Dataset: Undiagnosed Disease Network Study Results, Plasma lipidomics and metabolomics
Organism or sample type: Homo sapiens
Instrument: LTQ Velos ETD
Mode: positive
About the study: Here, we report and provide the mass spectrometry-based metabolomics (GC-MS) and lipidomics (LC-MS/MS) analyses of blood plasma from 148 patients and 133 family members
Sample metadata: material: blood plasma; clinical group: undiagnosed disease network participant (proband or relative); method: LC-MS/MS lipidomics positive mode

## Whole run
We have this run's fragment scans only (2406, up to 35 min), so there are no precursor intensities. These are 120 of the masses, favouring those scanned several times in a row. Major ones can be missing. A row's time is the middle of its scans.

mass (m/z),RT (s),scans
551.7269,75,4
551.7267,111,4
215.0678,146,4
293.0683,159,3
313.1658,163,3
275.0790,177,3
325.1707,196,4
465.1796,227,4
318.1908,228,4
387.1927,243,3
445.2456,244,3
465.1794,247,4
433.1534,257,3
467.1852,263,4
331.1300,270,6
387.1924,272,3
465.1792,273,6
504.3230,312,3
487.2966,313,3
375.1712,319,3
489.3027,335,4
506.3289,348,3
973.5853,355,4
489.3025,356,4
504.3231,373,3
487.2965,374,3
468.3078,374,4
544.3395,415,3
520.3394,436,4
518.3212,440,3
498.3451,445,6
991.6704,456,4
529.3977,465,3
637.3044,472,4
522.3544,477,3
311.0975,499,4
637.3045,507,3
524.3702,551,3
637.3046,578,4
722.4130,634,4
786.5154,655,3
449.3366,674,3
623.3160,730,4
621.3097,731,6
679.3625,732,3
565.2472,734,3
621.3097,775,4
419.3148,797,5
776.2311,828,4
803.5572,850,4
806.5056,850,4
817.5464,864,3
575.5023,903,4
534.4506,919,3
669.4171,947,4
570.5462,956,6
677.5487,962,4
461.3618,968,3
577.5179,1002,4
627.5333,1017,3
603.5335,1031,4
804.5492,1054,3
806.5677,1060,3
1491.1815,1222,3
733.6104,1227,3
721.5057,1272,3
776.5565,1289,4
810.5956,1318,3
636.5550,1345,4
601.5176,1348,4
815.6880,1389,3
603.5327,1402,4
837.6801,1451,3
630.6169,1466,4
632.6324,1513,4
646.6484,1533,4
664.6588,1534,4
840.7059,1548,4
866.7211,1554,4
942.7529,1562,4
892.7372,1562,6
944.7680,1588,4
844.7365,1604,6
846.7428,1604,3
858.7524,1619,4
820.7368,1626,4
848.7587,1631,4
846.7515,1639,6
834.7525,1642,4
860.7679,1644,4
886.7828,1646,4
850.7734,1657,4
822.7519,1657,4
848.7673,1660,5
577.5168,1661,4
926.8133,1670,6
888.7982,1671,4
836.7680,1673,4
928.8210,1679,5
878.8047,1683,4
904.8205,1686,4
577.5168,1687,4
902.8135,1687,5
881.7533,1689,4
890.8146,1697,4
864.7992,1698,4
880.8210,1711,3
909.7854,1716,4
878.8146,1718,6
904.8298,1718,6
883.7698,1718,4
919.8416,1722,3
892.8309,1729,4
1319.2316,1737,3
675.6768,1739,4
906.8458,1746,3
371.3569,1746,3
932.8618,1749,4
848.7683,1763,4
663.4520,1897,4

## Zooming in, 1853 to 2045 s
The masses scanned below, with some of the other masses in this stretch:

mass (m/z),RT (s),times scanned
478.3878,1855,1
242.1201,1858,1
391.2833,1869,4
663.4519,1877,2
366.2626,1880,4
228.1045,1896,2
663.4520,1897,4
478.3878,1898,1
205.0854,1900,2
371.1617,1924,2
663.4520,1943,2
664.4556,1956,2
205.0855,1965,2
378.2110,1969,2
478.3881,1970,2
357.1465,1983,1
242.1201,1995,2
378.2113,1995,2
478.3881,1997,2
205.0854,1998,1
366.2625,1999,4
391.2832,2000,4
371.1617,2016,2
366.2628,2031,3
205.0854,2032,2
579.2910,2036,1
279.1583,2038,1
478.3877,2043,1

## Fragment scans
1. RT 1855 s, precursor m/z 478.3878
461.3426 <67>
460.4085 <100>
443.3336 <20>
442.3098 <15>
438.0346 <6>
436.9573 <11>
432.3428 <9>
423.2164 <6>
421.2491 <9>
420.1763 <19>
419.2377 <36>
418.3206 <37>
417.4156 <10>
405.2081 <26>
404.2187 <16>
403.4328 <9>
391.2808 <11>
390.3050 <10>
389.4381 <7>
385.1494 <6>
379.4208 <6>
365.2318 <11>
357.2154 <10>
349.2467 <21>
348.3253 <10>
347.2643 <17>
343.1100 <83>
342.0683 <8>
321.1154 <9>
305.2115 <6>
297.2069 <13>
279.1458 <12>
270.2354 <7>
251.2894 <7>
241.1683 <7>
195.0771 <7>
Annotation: Best ion formula, uncertain: C29H52NO4+. A better scan would help confirm this. Much of the strong signal is not assigned to this ion.

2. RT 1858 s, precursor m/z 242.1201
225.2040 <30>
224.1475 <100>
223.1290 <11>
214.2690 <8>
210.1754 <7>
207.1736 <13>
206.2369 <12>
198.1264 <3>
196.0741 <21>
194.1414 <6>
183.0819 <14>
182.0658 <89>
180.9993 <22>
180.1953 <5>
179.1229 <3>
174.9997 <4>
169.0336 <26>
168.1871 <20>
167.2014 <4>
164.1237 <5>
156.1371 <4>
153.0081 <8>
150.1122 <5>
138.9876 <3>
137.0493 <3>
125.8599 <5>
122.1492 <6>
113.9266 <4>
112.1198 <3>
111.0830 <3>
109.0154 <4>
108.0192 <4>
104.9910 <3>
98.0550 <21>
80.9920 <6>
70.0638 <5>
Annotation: Best ion formula, uncertain: C12H20NO2S+. A better scan would help confirm this. Much of the strong signal is not assigned to this ion.

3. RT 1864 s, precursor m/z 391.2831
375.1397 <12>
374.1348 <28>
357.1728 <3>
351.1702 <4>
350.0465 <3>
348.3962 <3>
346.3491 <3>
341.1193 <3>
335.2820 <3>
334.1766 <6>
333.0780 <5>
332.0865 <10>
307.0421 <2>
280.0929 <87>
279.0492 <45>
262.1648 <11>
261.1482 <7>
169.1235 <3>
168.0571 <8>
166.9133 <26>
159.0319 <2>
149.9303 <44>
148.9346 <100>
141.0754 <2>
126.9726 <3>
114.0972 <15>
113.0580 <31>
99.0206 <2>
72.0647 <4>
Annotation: Best ion formula, uncertain: C24H39O4+. Much of the strong signal is not assigned to this ion.

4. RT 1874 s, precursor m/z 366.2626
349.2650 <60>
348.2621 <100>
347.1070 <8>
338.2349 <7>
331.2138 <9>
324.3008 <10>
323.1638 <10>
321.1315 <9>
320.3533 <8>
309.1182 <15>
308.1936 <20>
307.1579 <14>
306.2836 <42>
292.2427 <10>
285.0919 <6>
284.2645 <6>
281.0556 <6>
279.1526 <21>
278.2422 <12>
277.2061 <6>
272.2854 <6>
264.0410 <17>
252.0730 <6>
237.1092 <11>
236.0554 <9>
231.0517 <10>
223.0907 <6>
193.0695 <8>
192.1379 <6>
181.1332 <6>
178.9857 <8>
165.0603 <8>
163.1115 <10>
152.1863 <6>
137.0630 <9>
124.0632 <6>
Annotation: Assigned ions: 192.1379 C12H18NO+, 163.1115 C11H15O+. Best ion formula, uncertain: C21H36NO4+. Much of the strong signal is not assigned to this ion.

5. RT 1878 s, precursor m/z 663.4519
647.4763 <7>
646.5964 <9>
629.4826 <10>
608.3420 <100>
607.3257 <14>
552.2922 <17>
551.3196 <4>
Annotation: Ion formula C42H64O4P+; adduct and structure open. A better scan would help confirm this. Much of the strong signal is not assigned to this ion.

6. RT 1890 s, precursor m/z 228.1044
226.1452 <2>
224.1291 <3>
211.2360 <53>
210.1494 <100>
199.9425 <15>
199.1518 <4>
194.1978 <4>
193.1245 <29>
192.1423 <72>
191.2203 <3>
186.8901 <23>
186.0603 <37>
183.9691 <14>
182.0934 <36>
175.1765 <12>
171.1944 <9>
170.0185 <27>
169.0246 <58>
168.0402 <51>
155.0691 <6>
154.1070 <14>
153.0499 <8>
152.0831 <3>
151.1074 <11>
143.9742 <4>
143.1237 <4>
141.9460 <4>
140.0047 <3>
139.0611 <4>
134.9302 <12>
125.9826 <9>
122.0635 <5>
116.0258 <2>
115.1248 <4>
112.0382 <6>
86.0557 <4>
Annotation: Small ions: 151.1074 C5H15N2O3+. No confident formula. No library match.

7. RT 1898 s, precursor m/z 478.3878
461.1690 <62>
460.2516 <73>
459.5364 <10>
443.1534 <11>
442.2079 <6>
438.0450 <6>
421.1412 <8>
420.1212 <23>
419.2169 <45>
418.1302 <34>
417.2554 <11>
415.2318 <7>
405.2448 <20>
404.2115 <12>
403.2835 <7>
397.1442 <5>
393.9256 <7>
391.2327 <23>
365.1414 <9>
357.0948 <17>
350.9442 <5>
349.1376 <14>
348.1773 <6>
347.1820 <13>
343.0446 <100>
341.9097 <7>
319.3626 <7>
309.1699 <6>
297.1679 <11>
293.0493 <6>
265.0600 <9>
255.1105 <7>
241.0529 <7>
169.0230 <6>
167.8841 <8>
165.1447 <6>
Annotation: Best ion formula, uncertain: C29H52NO4+. Much of the strong signal is not assigned to this ion.

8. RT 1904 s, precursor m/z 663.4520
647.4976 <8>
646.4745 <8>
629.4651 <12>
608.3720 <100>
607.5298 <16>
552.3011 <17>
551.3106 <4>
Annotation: Ion formula C42H64O4P+; adduct and structure open. A better scan would help confirm this. Much of the strong signal is not assigned to this ion.

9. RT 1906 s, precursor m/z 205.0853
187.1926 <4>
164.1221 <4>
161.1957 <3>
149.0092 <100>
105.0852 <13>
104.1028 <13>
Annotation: Best ion formula, uncertain: C12H13O3+. A better scan would help confirm this. Much of the strong signal is not assigned to this ion.

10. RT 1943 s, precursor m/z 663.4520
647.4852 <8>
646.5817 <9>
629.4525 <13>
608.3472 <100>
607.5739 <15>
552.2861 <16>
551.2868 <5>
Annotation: Ion formula C42H64O4P+; adduct and structure open. A better scan would help confirm this. Much of the strong signal is not assigned to this ion.

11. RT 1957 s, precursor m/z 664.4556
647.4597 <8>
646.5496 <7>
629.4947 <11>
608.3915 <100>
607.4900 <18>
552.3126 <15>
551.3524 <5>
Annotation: Best ion formula, uncertain: C42H64O4P+. What was isolated is the M+1 isotope of that ion.

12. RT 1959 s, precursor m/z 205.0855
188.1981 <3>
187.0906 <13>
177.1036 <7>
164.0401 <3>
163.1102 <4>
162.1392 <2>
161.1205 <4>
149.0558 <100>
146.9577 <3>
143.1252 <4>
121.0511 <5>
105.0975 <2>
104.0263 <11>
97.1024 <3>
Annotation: Best ion formula, uncertain: C12H13O3+. A better scan would help confirm this. Much of the strong signal is not assigned to this ion.

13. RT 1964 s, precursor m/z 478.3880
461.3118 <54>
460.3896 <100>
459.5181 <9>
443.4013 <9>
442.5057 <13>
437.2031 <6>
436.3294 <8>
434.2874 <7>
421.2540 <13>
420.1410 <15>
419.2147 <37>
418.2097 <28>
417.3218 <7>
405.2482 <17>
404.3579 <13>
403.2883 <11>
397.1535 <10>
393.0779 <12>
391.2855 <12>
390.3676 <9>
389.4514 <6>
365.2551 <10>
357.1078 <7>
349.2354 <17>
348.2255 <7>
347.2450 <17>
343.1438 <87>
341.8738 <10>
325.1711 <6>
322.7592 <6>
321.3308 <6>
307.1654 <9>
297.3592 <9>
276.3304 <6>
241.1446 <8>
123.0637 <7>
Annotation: Best ion formula, uncertain: C29H52NO4+. Much of the strong signal is not assigned to this ion.

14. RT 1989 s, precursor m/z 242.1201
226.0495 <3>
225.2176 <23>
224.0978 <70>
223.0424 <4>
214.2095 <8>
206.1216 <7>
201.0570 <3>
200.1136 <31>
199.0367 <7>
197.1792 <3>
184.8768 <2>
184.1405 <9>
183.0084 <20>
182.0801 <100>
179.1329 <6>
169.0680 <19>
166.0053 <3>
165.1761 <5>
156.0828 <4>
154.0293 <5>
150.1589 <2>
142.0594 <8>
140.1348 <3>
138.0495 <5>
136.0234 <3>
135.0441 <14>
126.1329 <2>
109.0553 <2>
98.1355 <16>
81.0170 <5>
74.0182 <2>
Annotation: Best ion formula, uncertain: C12H20NO2S+. A better scan would help confirm this. Much of the strong signal is not assigned to this ion.

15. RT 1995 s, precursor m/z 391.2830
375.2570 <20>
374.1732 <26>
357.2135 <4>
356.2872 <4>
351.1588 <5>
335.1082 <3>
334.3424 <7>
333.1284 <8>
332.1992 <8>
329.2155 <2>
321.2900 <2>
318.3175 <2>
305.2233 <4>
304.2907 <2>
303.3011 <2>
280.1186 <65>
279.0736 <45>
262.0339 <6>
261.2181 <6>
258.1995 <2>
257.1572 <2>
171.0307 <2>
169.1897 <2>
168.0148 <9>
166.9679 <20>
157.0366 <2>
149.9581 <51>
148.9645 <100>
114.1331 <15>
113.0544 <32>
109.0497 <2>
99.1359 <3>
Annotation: Ion formula C24H39O4+; adduct and structure open. A better scan would help confirm this. Much of the strong signal is not assigned to this ion.

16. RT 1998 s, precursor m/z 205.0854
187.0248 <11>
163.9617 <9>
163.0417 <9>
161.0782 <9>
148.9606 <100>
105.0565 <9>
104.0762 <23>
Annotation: Ion formula C12H13O3+; adduct and structure open. A better scan would help confirm this. Much of the strong signal is not assigned to this ion.

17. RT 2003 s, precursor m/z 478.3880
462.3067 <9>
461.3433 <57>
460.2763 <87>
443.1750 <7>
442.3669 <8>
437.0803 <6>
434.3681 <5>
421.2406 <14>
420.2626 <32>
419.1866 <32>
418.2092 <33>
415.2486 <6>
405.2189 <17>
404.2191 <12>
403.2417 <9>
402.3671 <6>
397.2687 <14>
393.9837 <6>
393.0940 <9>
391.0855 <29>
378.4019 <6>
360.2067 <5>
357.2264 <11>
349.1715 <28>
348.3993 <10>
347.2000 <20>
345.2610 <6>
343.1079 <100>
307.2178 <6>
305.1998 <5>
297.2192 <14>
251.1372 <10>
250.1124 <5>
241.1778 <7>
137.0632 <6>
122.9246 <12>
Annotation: Best ion formula, uncertain: C29H52NO4+. Much of the strong signal is not assigned to this ion.

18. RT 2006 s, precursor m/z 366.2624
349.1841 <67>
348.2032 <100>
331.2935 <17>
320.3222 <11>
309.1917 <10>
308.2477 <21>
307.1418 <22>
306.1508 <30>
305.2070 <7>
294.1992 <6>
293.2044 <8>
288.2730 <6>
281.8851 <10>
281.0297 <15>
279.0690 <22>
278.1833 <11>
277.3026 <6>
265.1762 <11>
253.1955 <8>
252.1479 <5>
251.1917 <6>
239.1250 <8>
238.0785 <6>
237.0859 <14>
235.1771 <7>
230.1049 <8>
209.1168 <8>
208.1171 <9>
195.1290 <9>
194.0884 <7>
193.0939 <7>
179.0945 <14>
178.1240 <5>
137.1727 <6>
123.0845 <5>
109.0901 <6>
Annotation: Best ion formula, uncertain: C21H36NO4+. A better scan would help confirm this. Much of the strong signal is not assigned to this ion.

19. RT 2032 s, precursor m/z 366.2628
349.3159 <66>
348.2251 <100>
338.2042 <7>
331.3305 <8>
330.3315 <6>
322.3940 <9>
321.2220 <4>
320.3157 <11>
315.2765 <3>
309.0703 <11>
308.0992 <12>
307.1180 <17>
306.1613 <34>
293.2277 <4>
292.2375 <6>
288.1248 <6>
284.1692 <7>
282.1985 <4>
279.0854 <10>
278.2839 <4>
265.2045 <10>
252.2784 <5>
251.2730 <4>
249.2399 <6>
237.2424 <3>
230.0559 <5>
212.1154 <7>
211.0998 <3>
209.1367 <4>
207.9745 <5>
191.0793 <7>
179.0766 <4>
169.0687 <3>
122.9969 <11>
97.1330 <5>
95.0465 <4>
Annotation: Best ion formula, uncertain: C21H36NO4+. A better scan would help confirm this. Much of the strong signal is not assigned to this ion.

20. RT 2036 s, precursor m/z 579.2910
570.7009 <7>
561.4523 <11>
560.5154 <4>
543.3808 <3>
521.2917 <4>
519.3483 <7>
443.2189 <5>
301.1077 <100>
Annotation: Fragment formulas: 443.2189 C27H32NaO4+, 301.1077 C17H17O5+. Best ion formula, uncertain: C32H44NaO8+.

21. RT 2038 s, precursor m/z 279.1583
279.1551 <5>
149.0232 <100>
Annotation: C16H23O4+; most likely C16H22O4 as [M+H]+. No structure assigned. Class: Benzene and substituted derivatives.
Structure candidates for C16H22O4 [M+H]+, most likely first: Dibutyl phthalate, CCCCOC(=O)c1ccccc1C(=O)OCCCC: 27% | Diisobutyl phthalate, CC(C)COC(=O)c1ccccc1C(=O)OCC(C)C: 6% | Octyl hydrogen phthalate, CCCCCCCCOC(=O)c1ccccc1C(=O)O: 6% | none of these: 61%

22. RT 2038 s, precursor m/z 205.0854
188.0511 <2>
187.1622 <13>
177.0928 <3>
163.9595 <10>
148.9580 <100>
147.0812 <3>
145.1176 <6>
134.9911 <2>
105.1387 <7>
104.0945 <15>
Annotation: Best ion formula, uncertain: C12H13O3+. A better scan would help confirm this. Much of the strong signal is not assigned to this ion.

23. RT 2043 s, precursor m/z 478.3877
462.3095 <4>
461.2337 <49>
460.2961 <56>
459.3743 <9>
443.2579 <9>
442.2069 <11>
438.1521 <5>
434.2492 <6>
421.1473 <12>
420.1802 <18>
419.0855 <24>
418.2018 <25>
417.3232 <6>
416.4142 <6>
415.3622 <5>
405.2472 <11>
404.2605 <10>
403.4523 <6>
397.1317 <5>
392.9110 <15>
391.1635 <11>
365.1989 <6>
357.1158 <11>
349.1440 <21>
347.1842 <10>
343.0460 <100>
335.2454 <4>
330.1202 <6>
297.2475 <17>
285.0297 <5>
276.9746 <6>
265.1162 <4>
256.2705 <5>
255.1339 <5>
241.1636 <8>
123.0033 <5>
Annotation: Best ion formula, uncertain: C29H52NO4+. A better scan would help confirm this. Much of the strong signal is not assigned to this ion.

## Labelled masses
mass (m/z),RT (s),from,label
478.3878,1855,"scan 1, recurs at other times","tentatively C29H52NO4+ (the spectrum may be mixed) (perhaps background, or a peak's tail)"
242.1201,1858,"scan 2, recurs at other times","tentatively C12H20NO2S+ (the spectrum may be mixed) (perhaps background, or a peak's tail)"
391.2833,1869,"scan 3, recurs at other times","tentatively C24H39O4+ (the spectrum may be mixed) (perhaps background, or a peak's tail)"
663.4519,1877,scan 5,probably C42H64O4P+ (the spectrum may be mixed)
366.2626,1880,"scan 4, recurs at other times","tentatively C21H36NO4+ (the spectrum may be mixed) (perhaps background, or a peak's tail)"
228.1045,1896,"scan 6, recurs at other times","unassigned (perhaps background, or a peak's tail)"
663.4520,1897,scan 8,probably C42H64O4P+ (the spectrum may be mixed)
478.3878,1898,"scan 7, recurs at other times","tentatively C29H52NO4+ (the spectrum may be mixed) (perhaps background, or a peak's tail)"
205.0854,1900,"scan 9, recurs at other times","tentatively C12H13O3+ (the spectrum may be mixed) (perhaps background, or a peak's tail)"
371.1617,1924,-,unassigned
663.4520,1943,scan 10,probably C42H64O4P+ (the spectrum may be mixed)
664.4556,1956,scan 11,perhaps an isotope peak of C42H64O4P+
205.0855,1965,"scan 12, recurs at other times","tentatively C12H13O3+ (the spectrum may be mixed) (perhaps background, or a peak's tail)"
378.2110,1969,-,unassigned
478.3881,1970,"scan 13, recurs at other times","tentatively C29H52NO4+ (the spectrum may be mixed) (perhaps background, or a peak's tail)"
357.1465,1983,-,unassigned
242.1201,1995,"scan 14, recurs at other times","tentatively C12H20NO2S+ (the spectrum may be mixed) (perhaps background, or a peak's tail)"
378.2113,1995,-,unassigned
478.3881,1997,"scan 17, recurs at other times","tentatively C29H52NO4+ (the spectrum may be mixed) (perhaps background, or a peak's tail)"
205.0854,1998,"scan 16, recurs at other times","probably C12H13O3+ (the spectrum may be mixed) (perhaps background, or a peak's tail)"
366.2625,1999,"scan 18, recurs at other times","tentatively C21H36NO4+ (the spectrum may be mixed) (perhaps background, or a peak's tail)"
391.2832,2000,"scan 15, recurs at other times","probably C24H39O4+ (the spectrum may be mixed) (perhaps background, or a peak's tail)"
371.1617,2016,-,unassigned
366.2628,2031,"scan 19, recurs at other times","tentatively C21H36NO4+ (the spectrum may be mixed) (perhaps background, or a peak's tail)"
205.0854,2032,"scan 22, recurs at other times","tentatively C12H13O3+ (the spectrum may be mixed) (perhaps background, or a peak's tail)"
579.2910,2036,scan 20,tentatively C32H44NaO8+
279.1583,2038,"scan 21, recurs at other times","probably C16H22O4 [M+H]+ (perhaps background, or a peak's tail)"
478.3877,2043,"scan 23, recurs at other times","tentatively C29H52NO4+ (the spectrum may be mixed) (perhaps background, or a peak's tail)"